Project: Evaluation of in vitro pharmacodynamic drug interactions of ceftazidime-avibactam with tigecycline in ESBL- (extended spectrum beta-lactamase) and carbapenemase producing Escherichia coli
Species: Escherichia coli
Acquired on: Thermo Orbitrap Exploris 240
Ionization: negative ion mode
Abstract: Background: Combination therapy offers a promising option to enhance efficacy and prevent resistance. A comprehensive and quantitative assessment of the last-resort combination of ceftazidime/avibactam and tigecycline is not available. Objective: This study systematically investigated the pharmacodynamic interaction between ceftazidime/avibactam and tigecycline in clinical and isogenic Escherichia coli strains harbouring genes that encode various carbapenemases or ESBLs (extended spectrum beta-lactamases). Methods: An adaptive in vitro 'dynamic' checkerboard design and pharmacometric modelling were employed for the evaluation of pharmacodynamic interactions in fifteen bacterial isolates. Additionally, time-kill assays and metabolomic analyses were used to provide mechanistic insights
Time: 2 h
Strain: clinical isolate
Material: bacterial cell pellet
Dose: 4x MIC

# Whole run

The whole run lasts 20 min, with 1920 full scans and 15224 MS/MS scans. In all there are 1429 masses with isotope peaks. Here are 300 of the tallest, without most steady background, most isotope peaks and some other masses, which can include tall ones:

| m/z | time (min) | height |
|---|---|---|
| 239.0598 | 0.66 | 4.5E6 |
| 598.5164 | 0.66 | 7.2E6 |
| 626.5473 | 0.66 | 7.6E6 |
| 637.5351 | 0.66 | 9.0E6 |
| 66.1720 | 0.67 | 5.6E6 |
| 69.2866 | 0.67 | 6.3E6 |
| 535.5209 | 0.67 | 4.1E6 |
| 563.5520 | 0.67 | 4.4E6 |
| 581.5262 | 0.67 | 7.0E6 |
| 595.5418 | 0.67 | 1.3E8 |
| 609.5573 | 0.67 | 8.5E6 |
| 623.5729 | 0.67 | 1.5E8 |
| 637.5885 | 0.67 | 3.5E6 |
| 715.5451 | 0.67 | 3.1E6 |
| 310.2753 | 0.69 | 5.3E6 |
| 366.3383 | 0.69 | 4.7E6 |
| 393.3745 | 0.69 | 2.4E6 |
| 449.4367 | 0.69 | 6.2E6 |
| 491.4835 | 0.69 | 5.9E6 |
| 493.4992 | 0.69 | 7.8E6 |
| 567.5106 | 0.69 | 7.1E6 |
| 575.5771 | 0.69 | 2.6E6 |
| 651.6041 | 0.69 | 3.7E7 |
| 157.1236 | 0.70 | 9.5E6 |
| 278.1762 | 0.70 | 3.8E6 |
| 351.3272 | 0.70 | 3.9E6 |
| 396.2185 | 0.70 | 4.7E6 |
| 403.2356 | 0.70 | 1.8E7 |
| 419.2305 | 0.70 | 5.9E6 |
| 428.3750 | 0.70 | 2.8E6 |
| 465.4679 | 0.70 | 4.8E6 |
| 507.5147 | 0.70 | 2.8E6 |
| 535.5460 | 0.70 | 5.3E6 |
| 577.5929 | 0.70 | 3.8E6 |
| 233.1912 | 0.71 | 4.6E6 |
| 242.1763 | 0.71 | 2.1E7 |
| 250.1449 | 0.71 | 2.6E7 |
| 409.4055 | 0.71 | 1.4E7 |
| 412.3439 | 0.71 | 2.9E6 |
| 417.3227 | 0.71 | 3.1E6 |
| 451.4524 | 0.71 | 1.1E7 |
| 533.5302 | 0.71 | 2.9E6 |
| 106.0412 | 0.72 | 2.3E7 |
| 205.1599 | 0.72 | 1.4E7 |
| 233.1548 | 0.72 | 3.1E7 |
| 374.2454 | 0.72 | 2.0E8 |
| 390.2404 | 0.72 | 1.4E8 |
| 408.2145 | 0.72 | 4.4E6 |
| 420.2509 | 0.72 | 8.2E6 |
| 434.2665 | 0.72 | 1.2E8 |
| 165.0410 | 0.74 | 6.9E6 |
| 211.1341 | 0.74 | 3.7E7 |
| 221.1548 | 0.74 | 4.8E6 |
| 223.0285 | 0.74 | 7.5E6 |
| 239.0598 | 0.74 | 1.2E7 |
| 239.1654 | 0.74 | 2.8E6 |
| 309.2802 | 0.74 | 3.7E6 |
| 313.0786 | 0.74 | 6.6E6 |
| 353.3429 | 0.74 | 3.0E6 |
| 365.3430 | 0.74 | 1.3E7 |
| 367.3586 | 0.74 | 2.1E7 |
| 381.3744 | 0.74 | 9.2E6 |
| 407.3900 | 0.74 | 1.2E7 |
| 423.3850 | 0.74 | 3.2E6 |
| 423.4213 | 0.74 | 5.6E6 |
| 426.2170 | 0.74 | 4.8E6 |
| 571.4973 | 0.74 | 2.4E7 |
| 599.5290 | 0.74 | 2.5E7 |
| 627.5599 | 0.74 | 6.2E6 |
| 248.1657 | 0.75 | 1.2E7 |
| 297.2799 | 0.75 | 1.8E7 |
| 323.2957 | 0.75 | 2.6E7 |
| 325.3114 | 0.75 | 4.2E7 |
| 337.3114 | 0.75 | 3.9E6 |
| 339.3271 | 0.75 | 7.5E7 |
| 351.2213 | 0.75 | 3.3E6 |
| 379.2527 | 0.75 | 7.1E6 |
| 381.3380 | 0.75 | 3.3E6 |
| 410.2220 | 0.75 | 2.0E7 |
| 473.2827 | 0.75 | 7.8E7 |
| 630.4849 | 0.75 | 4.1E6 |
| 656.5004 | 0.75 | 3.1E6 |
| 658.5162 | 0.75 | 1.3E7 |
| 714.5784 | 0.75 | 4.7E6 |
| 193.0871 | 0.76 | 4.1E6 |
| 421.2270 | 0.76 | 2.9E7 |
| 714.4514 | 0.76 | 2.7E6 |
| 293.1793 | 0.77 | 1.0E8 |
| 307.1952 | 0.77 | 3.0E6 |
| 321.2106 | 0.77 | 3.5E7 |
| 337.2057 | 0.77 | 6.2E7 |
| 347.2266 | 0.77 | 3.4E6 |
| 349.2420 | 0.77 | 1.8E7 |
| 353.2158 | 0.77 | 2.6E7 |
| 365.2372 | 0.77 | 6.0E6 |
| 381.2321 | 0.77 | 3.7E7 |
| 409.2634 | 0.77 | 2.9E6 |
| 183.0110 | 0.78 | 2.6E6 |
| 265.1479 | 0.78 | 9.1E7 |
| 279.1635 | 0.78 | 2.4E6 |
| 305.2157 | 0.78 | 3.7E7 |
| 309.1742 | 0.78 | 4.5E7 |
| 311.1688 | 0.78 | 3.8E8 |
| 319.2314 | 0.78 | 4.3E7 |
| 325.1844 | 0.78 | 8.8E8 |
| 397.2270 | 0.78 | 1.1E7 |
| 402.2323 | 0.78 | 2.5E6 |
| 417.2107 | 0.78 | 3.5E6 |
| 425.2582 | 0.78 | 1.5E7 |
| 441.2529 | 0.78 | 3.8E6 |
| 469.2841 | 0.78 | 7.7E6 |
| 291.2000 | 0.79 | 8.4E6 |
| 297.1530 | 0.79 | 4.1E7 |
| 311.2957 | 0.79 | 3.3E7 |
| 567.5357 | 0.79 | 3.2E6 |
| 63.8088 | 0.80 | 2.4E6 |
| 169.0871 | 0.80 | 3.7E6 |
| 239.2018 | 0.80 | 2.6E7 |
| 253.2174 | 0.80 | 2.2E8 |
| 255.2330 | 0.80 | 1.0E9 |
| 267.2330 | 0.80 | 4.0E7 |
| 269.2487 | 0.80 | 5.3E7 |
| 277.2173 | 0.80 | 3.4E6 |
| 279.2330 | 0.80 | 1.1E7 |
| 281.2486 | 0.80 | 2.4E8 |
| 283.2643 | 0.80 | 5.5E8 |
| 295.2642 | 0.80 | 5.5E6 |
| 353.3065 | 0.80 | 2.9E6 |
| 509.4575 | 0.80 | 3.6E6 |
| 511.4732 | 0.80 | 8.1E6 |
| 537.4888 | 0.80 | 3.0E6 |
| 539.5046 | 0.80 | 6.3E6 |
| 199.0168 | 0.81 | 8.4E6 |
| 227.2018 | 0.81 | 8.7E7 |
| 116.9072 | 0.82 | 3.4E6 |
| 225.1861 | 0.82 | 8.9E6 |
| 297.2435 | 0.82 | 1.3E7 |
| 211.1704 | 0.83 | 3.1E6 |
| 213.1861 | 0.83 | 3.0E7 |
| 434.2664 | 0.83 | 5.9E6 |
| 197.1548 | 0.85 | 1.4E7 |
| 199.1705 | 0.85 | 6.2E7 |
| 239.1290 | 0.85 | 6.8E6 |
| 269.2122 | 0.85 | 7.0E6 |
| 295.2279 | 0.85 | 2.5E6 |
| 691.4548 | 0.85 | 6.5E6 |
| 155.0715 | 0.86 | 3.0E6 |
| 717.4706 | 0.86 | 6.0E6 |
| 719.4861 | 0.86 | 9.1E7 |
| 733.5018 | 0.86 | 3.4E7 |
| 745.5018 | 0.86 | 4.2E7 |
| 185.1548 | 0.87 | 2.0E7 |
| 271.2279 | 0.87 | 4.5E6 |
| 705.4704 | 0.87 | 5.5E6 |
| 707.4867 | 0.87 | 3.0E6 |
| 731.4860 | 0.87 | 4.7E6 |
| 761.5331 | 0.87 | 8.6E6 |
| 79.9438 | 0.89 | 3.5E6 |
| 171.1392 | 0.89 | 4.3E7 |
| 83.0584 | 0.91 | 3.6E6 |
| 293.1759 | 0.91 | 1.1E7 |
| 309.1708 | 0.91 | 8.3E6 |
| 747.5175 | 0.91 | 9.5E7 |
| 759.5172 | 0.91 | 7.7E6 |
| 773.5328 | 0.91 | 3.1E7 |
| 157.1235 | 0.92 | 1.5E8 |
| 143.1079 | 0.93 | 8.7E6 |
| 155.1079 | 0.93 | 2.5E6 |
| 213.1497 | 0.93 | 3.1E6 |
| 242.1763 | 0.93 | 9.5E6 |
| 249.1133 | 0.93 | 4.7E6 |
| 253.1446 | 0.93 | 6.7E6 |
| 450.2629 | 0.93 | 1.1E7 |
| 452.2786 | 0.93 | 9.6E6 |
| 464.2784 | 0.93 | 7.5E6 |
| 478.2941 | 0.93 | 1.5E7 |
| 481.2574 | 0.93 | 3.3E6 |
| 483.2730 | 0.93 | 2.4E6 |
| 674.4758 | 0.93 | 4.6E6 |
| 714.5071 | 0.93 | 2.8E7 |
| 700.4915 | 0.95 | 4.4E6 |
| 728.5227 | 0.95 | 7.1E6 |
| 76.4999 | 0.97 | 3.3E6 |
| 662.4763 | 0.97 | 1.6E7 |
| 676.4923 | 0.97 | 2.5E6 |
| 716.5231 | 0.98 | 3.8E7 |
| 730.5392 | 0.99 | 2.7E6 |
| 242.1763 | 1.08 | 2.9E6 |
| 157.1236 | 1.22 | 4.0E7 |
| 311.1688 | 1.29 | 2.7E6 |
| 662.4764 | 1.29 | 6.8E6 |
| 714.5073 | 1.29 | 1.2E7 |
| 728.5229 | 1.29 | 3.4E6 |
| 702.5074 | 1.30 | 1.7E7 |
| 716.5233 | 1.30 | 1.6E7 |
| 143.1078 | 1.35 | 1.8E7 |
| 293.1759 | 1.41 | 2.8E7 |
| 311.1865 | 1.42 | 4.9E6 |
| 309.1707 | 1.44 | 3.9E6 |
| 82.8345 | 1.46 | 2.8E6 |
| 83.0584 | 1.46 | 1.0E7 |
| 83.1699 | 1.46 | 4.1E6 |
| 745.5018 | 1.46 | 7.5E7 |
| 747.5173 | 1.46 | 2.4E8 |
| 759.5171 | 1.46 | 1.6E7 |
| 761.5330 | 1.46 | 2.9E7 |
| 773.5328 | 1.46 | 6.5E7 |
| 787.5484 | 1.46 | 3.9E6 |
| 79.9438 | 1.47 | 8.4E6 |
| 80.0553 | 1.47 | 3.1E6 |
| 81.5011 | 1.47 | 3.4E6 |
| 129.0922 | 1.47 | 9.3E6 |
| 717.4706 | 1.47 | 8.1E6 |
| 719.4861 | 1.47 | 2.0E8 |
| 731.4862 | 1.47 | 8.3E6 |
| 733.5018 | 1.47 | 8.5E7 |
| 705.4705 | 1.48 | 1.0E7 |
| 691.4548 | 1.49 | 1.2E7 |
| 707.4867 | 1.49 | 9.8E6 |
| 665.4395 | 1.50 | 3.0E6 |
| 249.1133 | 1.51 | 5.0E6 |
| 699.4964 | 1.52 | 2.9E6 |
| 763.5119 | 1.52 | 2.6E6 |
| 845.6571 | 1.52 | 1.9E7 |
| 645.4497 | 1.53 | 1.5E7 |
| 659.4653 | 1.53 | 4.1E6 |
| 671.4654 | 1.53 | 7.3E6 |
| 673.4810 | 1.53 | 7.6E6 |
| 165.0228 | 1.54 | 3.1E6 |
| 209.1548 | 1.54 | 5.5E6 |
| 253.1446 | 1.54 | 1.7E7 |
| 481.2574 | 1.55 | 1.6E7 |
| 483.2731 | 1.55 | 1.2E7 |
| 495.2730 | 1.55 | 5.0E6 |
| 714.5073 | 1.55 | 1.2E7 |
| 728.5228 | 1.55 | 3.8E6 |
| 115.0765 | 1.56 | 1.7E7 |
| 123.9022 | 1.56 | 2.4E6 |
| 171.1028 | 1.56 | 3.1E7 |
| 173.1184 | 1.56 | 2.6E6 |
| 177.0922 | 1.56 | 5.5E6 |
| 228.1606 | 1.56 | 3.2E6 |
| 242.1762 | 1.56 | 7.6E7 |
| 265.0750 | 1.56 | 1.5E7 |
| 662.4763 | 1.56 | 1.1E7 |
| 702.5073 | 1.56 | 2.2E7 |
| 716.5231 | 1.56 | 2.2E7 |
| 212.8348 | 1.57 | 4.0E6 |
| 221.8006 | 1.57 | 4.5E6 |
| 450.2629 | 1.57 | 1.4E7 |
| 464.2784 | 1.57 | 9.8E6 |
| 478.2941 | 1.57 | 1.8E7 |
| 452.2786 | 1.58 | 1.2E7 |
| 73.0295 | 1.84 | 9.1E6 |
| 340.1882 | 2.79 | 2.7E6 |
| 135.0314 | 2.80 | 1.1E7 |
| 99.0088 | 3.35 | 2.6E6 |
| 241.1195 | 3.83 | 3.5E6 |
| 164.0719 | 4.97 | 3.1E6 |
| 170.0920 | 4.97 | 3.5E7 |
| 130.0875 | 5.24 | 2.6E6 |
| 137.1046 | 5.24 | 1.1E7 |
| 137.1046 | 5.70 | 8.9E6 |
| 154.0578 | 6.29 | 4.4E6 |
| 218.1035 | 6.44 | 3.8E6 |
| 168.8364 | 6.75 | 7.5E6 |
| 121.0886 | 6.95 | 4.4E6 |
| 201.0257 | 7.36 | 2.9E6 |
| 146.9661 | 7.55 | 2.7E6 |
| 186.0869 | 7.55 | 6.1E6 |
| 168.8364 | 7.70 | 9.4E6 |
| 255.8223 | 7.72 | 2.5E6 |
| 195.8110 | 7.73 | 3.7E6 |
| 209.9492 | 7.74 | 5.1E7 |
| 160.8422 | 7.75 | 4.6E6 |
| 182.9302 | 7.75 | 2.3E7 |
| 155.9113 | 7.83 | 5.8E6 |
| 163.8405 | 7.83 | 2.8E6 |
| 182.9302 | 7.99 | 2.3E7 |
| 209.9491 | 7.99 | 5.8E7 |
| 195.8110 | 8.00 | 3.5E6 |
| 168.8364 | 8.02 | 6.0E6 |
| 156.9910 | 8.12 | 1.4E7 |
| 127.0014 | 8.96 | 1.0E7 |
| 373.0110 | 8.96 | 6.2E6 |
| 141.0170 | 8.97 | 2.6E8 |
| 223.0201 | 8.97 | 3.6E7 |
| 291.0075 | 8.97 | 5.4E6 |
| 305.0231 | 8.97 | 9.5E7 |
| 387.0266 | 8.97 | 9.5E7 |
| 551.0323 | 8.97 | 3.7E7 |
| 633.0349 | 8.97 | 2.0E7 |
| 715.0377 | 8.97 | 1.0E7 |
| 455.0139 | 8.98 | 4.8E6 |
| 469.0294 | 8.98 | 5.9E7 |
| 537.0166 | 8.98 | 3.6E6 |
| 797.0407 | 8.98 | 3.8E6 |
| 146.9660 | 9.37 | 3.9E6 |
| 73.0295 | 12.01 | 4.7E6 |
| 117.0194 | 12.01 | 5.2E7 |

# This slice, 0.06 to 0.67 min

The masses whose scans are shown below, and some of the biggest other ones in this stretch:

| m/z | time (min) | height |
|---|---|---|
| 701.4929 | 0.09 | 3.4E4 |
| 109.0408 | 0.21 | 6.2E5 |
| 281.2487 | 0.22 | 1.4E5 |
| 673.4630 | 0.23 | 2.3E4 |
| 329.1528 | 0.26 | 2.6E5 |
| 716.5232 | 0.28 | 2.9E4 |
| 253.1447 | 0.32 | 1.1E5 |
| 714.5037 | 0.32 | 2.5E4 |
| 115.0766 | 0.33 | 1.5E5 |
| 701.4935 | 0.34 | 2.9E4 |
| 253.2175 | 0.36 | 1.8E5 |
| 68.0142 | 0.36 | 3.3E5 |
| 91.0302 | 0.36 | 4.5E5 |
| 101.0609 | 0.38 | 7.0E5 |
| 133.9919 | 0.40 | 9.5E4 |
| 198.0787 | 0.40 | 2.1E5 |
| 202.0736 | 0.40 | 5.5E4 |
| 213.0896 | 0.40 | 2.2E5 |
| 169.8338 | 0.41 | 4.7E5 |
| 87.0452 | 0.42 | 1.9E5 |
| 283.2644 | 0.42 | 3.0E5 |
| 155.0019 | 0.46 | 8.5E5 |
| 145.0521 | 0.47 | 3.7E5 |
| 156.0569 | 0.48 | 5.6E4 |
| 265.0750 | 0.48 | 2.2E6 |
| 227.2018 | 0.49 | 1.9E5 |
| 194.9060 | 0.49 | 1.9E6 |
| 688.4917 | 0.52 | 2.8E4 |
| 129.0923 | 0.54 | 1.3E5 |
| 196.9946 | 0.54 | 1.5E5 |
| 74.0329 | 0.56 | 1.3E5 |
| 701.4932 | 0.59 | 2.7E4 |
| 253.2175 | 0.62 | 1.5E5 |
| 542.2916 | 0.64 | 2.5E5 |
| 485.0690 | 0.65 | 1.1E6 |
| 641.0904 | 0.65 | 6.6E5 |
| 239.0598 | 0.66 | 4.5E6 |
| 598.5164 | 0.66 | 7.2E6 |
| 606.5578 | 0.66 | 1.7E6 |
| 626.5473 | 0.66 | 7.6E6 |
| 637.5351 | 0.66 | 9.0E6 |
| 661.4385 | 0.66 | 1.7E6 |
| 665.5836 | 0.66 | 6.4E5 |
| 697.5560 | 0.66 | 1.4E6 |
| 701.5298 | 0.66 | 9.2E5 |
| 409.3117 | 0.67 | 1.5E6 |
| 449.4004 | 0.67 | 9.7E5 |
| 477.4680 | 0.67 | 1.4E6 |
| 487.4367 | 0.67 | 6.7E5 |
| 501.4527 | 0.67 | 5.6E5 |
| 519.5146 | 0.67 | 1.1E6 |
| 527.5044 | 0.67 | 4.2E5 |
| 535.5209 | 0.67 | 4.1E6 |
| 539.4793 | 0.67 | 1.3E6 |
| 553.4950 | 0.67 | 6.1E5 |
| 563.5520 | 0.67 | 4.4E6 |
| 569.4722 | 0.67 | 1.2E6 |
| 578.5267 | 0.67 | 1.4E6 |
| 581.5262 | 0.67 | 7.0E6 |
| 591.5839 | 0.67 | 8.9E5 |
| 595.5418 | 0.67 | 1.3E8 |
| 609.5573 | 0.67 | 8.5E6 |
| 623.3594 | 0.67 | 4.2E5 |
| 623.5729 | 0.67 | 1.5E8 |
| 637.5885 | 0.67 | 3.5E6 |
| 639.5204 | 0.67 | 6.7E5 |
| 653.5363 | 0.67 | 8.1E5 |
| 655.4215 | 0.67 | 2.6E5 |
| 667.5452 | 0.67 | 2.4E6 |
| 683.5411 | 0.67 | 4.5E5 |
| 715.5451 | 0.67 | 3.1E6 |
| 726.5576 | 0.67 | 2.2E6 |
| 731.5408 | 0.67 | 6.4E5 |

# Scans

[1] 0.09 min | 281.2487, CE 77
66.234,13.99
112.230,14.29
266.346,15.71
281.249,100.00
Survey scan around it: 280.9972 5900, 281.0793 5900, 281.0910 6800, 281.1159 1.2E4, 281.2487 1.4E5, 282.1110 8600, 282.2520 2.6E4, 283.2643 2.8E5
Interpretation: The ion is C18H33O2-. A better scan would help confirm this.

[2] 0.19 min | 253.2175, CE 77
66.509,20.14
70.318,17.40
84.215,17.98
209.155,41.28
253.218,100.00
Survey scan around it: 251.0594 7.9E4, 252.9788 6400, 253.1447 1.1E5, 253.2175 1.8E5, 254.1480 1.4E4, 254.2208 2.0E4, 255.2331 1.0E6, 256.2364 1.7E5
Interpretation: The ion is C16H29O2-. A better scan would help confirm this.

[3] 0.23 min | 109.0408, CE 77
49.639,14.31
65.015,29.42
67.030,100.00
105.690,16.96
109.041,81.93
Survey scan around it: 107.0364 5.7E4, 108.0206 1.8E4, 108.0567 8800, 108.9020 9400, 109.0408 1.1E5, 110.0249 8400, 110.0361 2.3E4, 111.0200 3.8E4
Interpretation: C5H5N2O-; most likely C5H6N2O as [M-H]-. No structure assigned. (p = 0.99).
Assigned peaks: 109.041: C5H5N2O- precursor; 67.030: C3H3N2- (loss of C2H2O); 65.015: C3HN2- (loss of C2H4O)
Possible structures for C5H6N2O [M-H]- (probability): 1-Acetylimidazole, CC(=O)n1ccnc1: 0.08; 1-(2H-imidazol-2-yl)ethanone, CC(=O)C1N=CC=N1: 0.07; N-[(Z)-2-cyanoethenyl]acetamide, CC(=O)NC=CC#N: 0.05; 1-(1H-pyrazol-5-yl)ethanone, CC(=O)c1ccn[nH]1: 0.04; 1-(1H-imidazol-5-yl)ethenol, C=C(O)c1cnc[nH]1: 0.04; something else: 0.72

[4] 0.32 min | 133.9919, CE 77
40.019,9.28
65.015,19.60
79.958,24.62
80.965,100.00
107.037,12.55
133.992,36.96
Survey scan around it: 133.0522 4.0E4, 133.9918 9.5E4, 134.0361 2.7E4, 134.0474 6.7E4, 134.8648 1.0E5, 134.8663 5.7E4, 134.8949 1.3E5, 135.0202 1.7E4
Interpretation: Tentatively 2-cyanoethanesulfonic acid, N#CCCS(=O)(=O)O or a related isomer (C3H5NO3S, [M-H]-). (p = 0.51) Likely class: Organic sulfonic acids and derivatives. The spectrum may be mixed.
Assigned peaks: 133.992: C3H4NO3S- precursor; 80.965: HO3S- (loss of C3H3N); 40.019: C2H2N- (loss of CH2O3S)
Possible structures for C3H5NO3S [M-H]- (probability): 2-cyanoethanesulfonic acid, N#CCCS(=O)(=O)O: 0.46; something else: 0.54

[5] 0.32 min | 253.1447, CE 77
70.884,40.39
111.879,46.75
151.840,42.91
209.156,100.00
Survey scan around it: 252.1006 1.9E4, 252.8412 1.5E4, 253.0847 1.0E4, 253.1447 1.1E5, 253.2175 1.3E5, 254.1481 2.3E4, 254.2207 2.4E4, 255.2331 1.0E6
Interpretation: C14H21O4-; most likely C14H22O4 as [M-H]-. No structure assigned. The spectrum may be mixed.

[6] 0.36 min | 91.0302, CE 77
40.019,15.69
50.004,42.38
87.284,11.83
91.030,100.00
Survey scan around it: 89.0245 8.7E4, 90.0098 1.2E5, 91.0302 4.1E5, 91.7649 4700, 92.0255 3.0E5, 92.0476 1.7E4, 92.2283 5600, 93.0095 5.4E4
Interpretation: The ion is C5H3N2-. A better scan would help confirm this. (p = 0.97).
Assigned peaks: 91.030: C5H3N2- precursor; 50.004: C3N- (loss of C2H3N)

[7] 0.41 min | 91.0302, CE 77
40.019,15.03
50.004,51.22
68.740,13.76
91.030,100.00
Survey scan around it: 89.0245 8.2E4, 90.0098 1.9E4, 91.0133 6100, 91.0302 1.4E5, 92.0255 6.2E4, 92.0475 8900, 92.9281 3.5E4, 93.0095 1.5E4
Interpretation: The ion is C5H3N2-. A better scan would help confirm this. (p = 0.97).
Assigned peaks: 91.030: C5H3N2- precursor; 50.004: C3N- (loss of C2H3N)

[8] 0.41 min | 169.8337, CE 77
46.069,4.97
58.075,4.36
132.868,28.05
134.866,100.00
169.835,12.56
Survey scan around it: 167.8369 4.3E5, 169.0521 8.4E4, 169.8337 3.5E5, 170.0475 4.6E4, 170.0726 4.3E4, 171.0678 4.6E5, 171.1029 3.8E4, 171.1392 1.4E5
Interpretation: Likely inorganic or metal-containing ion. A better scan would help confirm this. (p = 0.78)

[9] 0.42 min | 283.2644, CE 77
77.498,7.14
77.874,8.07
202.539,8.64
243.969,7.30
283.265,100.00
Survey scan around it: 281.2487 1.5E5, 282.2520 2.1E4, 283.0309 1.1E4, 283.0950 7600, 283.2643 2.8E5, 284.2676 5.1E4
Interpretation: The ion is C18H35O2-. A better scan would help confirm this.

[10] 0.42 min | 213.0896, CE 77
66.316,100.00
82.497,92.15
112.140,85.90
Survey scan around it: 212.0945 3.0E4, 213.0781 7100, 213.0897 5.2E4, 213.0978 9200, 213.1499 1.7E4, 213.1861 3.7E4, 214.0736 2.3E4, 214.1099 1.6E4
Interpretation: The ion is C10H9N6-. A better scan would help confirm this. Some main peaks are unassigned, so the spectrum may be mixed. The spectrum may be mixed.

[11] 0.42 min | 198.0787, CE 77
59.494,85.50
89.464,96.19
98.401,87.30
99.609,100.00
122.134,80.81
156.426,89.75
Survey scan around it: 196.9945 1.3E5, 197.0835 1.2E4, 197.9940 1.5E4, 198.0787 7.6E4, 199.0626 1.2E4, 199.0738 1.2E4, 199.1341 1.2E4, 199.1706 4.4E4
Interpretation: The ion is C10H8N5-. A better scan would help confirm this. Some main peaks are unassigned, so the spectrum may be mixed.

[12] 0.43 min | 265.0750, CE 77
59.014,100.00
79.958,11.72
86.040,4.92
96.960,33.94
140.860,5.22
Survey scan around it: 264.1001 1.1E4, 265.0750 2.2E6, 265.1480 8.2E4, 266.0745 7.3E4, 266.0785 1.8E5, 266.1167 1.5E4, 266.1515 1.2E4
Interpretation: C10H17O6S-; most likely C10H18O6S as [M-H]-. No structure assigned. A better scan would help confirm this. (p = 0.79).
Assigned peaks: 96.960: HO4S- (loss of C10H16O2); 59.014: C2H3O2-

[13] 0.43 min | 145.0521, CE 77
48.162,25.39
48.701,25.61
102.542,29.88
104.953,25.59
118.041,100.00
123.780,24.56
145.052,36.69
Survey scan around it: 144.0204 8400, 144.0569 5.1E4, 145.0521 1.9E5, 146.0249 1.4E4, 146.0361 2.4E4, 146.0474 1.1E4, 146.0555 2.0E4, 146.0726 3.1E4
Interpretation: The ion is C7H5N4-. A better scan would help confirm this.

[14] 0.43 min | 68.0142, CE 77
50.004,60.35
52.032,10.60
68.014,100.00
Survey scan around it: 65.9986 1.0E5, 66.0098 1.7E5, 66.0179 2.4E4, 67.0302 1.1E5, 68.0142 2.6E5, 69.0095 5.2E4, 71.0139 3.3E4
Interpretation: C3H2NO-; most likely C3H3NO as [M-H]-. No structure assigned. A better scan would help confirm this. (p = 0.86).
Assigned peaks: 68.014: C3H2NO- precursor; 50.004: C3N- (loss of H2O)

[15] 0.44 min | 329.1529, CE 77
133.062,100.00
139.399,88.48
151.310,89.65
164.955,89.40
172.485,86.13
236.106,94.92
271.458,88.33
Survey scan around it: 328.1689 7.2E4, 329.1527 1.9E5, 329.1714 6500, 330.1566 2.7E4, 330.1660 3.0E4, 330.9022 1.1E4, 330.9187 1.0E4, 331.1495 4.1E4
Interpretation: Tentative composition C17H26ClO4-. A better scan would help confirm this. Some main peaks are unassigned, so the spectrum may be mixed.

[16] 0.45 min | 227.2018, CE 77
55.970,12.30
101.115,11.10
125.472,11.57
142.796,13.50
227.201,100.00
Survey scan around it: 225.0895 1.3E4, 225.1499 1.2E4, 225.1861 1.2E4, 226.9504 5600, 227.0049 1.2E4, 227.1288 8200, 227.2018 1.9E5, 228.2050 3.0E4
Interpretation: The ion is C14H27O2-. A better scan would help confirm this.

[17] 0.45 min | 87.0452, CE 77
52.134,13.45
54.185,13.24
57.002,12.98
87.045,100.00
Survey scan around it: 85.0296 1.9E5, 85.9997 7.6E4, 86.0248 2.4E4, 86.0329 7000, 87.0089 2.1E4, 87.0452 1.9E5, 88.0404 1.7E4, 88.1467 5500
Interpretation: Tentative composition C4H7O2-. A better scan would help confirm this.

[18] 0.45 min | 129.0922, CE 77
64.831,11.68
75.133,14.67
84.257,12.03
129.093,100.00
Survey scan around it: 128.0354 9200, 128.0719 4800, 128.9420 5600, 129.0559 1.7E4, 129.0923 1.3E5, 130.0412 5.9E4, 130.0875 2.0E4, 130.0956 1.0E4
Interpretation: The ion is C7H13O2-. A better scan would help confirm this.

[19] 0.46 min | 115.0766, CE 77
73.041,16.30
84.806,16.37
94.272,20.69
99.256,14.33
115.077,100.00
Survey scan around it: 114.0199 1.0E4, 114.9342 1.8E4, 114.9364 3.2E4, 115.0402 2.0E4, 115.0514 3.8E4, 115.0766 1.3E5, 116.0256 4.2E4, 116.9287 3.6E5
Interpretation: The ion is C6H11O2-. A better scan would help confirm this.

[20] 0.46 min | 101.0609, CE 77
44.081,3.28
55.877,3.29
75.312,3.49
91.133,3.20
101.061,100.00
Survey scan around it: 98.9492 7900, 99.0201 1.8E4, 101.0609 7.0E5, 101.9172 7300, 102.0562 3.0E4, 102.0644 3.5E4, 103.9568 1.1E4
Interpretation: The ion is C5H9O2-. A better scan would help confirm this.

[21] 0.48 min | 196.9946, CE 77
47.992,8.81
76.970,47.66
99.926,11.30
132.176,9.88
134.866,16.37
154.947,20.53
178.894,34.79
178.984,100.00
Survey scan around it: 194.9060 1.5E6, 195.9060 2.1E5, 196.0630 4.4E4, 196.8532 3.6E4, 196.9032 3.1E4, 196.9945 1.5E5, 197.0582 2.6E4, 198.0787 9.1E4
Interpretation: Likely inorganic or metal-containing ion. (p = 0.80) The spectrum may be mixed.

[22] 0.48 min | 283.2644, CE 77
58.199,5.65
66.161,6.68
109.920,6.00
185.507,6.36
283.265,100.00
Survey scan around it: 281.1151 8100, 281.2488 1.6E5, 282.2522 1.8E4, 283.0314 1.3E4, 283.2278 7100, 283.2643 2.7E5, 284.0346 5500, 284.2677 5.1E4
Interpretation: The ion is C18H35O2-. A better scan would help confirm this.

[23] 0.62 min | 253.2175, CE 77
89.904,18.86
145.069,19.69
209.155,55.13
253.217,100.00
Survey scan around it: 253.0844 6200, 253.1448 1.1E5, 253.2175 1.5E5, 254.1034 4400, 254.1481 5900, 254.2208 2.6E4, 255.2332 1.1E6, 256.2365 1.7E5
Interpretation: C16H29O2-; most likely C16H30O2 as [M-H]-. No structure assigned. (p = 0.83).
Assigned peaks: 253.217: C16H29O2- precursor; 209.155: C13H21O2- (loss of C3H8)

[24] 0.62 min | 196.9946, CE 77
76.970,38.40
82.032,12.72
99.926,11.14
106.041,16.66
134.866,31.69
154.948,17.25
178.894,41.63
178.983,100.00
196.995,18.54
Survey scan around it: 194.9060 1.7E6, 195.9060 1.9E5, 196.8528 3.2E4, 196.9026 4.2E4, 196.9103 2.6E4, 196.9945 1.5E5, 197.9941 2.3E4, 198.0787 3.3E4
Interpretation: Likely inorganic or metal-containing ion. (p = 0.80)

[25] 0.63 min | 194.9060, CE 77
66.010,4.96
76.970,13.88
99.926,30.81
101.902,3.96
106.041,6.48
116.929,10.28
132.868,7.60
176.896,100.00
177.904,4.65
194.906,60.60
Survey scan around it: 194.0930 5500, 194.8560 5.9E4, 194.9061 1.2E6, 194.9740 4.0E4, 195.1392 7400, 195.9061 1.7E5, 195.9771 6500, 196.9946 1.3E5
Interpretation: Likely inorganic or metal-containing ion. (p = 0.80)

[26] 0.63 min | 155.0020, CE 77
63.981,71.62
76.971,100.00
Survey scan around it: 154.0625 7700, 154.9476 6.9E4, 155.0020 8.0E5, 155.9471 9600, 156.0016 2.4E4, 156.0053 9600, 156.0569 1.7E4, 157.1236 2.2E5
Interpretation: Tentative composition C3H7O5S-. A better scan would help confirm this. (p = 0.90).
Assigned peaks: 76.971: CHO2S- (loss of C2H6O3)

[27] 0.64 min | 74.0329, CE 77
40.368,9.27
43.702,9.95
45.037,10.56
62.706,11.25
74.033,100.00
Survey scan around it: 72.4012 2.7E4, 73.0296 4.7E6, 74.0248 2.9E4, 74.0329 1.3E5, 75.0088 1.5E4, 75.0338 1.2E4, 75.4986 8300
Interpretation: Tentative composition C3H5O2-. What was isolated is the M+1 isotope of that ion.

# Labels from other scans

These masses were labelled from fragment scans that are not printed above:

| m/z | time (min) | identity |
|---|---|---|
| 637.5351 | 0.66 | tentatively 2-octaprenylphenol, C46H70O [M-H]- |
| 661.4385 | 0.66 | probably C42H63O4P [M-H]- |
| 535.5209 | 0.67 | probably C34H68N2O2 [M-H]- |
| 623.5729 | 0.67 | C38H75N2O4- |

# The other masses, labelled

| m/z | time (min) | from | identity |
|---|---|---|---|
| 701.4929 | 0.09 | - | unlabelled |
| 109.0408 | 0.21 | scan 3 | probably C5H6N2O [M-H]- |
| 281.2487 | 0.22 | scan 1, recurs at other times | probably C18H33O2- (perhaps background, or a peak's tail) |
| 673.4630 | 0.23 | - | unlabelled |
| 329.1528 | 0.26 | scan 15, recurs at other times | tentatively C17H26ClO4- (the spectrum may be mixed) (perhaps background, or a peak's tail) |
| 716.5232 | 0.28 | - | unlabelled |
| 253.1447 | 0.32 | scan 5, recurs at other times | probably C14H22O4 [M-H]- (the spectrum may be mixed) (perhaps background, or a peak's tail) |
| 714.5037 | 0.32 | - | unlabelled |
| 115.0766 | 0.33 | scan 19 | probably C6H11O2- |
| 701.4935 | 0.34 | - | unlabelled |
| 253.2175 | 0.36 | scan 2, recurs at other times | probably C16H29O2- (perhaps background, or a peak's tail) |
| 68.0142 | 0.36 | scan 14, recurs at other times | probably C3H3NO [M-H]- (perhaps background, or a peak's tail) |
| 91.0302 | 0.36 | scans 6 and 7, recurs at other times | probably C5H3N2- (perhaps background, or a peak's tail) |
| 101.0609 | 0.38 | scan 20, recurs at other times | probably C5H9O2- (perhaps background, or a peak's tail) |
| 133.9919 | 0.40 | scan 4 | tentatively 2-cyanoethanesulfonic acid or an isomer, C3H5NO3S [M-H]- (the spectrum may be mixed) |
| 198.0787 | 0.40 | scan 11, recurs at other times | probably C10H8N5- (the spectrum may be mixed) (perhaps background, or a peak's tail) |
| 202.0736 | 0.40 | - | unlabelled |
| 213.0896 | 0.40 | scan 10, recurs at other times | probably C10H9N6- (the spectrum may be mixed) (perhaps background, or a peak's tail) |
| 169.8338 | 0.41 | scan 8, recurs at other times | probably an inorganic or metal-containing ion (perhaps background, or a peak's tail) |
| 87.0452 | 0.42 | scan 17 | tentatively C4H7O2- |
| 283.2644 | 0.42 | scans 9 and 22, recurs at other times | probably C18H35O2- (perhaps background, or a peak's tail) |
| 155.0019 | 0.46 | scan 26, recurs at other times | tentatively C3H7O5S- (perhaps background, or a peak's tail) |
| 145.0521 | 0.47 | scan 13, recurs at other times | probably C7H5N4- (perhaps background, or a peak's tail) |
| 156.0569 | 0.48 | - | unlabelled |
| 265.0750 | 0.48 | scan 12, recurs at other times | probably C10H18O6S [M-H]- (perhaps background, or a peak's tail) |
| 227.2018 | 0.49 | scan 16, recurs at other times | probably C14H27O2- (perhaps background, or a peak's tail) |
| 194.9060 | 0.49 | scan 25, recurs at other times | probably an inorganic or metal-containing ion (perhaps background, or a peak's tail) |
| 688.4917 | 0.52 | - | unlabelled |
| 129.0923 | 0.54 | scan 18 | probably C7H13O2- |
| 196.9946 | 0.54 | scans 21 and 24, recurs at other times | probably an inorganic or metal-containing ion (perhaps background, or a peak's tail) |
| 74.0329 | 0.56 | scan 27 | perhaps an isotope peak of C3H5O2- |
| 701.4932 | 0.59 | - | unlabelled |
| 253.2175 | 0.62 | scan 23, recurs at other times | probably C16H30O2 [M-H]- (perhaps background, or a peak's tail) |
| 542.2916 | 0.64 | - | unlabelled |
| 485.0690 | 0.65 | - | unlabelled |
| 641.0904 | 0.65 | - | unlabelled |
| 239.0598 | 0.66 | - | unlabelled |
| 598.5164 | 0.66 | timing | probably [M+NO3]- of the molecule that gives 535.5209 (C34H68N2O2) |
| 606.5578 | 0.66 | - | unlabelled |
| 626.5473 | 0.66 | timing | probably [M+NO3]- of the molecule that gives 623.5729 (C36H72N2O2) |
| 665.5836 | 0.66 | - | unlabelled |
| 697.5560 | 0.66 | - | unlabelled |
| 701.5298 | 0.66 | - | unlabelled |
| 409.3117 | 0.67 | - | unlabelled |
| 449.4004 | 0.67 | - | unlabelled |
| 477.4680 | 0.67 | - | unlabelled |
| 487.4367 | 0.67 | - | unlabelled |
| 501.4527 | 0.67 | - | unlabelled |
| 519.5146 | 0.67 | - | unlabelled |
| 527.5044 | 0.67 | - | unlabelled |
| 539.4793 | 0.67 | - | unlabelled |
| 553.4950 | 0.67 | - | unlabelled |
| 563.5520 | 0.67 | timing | probably [M-H]- of the molecule that gives 623.5729 (C36H72N2O2) |
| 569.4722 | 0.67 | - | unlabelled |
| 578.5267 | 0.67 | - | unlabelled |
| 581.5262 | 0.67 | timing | probably [M+HCOO]- of the molecule that gives 535.5209 (C34H68N2O2) |
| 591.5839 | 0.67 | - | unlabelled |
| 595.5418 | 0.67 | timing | probably [M+CH3COO]- of the molecule that gives 535.5209 (C34H68N2O2) |
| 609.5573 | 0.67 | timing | probably [M+HCOO]- of the molecule that gives 623.5729 (C36H72N2O2) |
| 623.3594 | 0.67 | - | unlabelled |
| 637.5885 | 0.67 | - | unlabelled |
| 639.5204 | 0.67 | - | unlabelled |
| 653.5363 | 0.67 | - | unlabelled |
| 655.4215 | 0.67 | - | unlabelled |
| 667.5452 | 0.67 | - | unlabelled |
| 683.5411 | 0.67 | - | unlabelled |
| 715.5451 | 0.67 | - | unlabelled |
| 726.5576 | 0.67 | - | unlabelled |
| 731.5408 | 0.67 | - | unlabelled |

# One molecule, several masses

- At 0.67 min, 4 masses probably come from one molecule, C34H68N2O2: 535.5209 [M-H]-, 581.5262 [M+HCOO]-, 595.5418 [M+CH3COO]- and 598.5164 [M+NO3]-.
- At 0.67 min, 4 masses probably come from one molecule, C36H72N2O2: 623.5729 [M+CH3COO]-, 563.5520 [M-H]-, 609.5573 [M+HCOO]- and 626.5473 [M+NO3]-.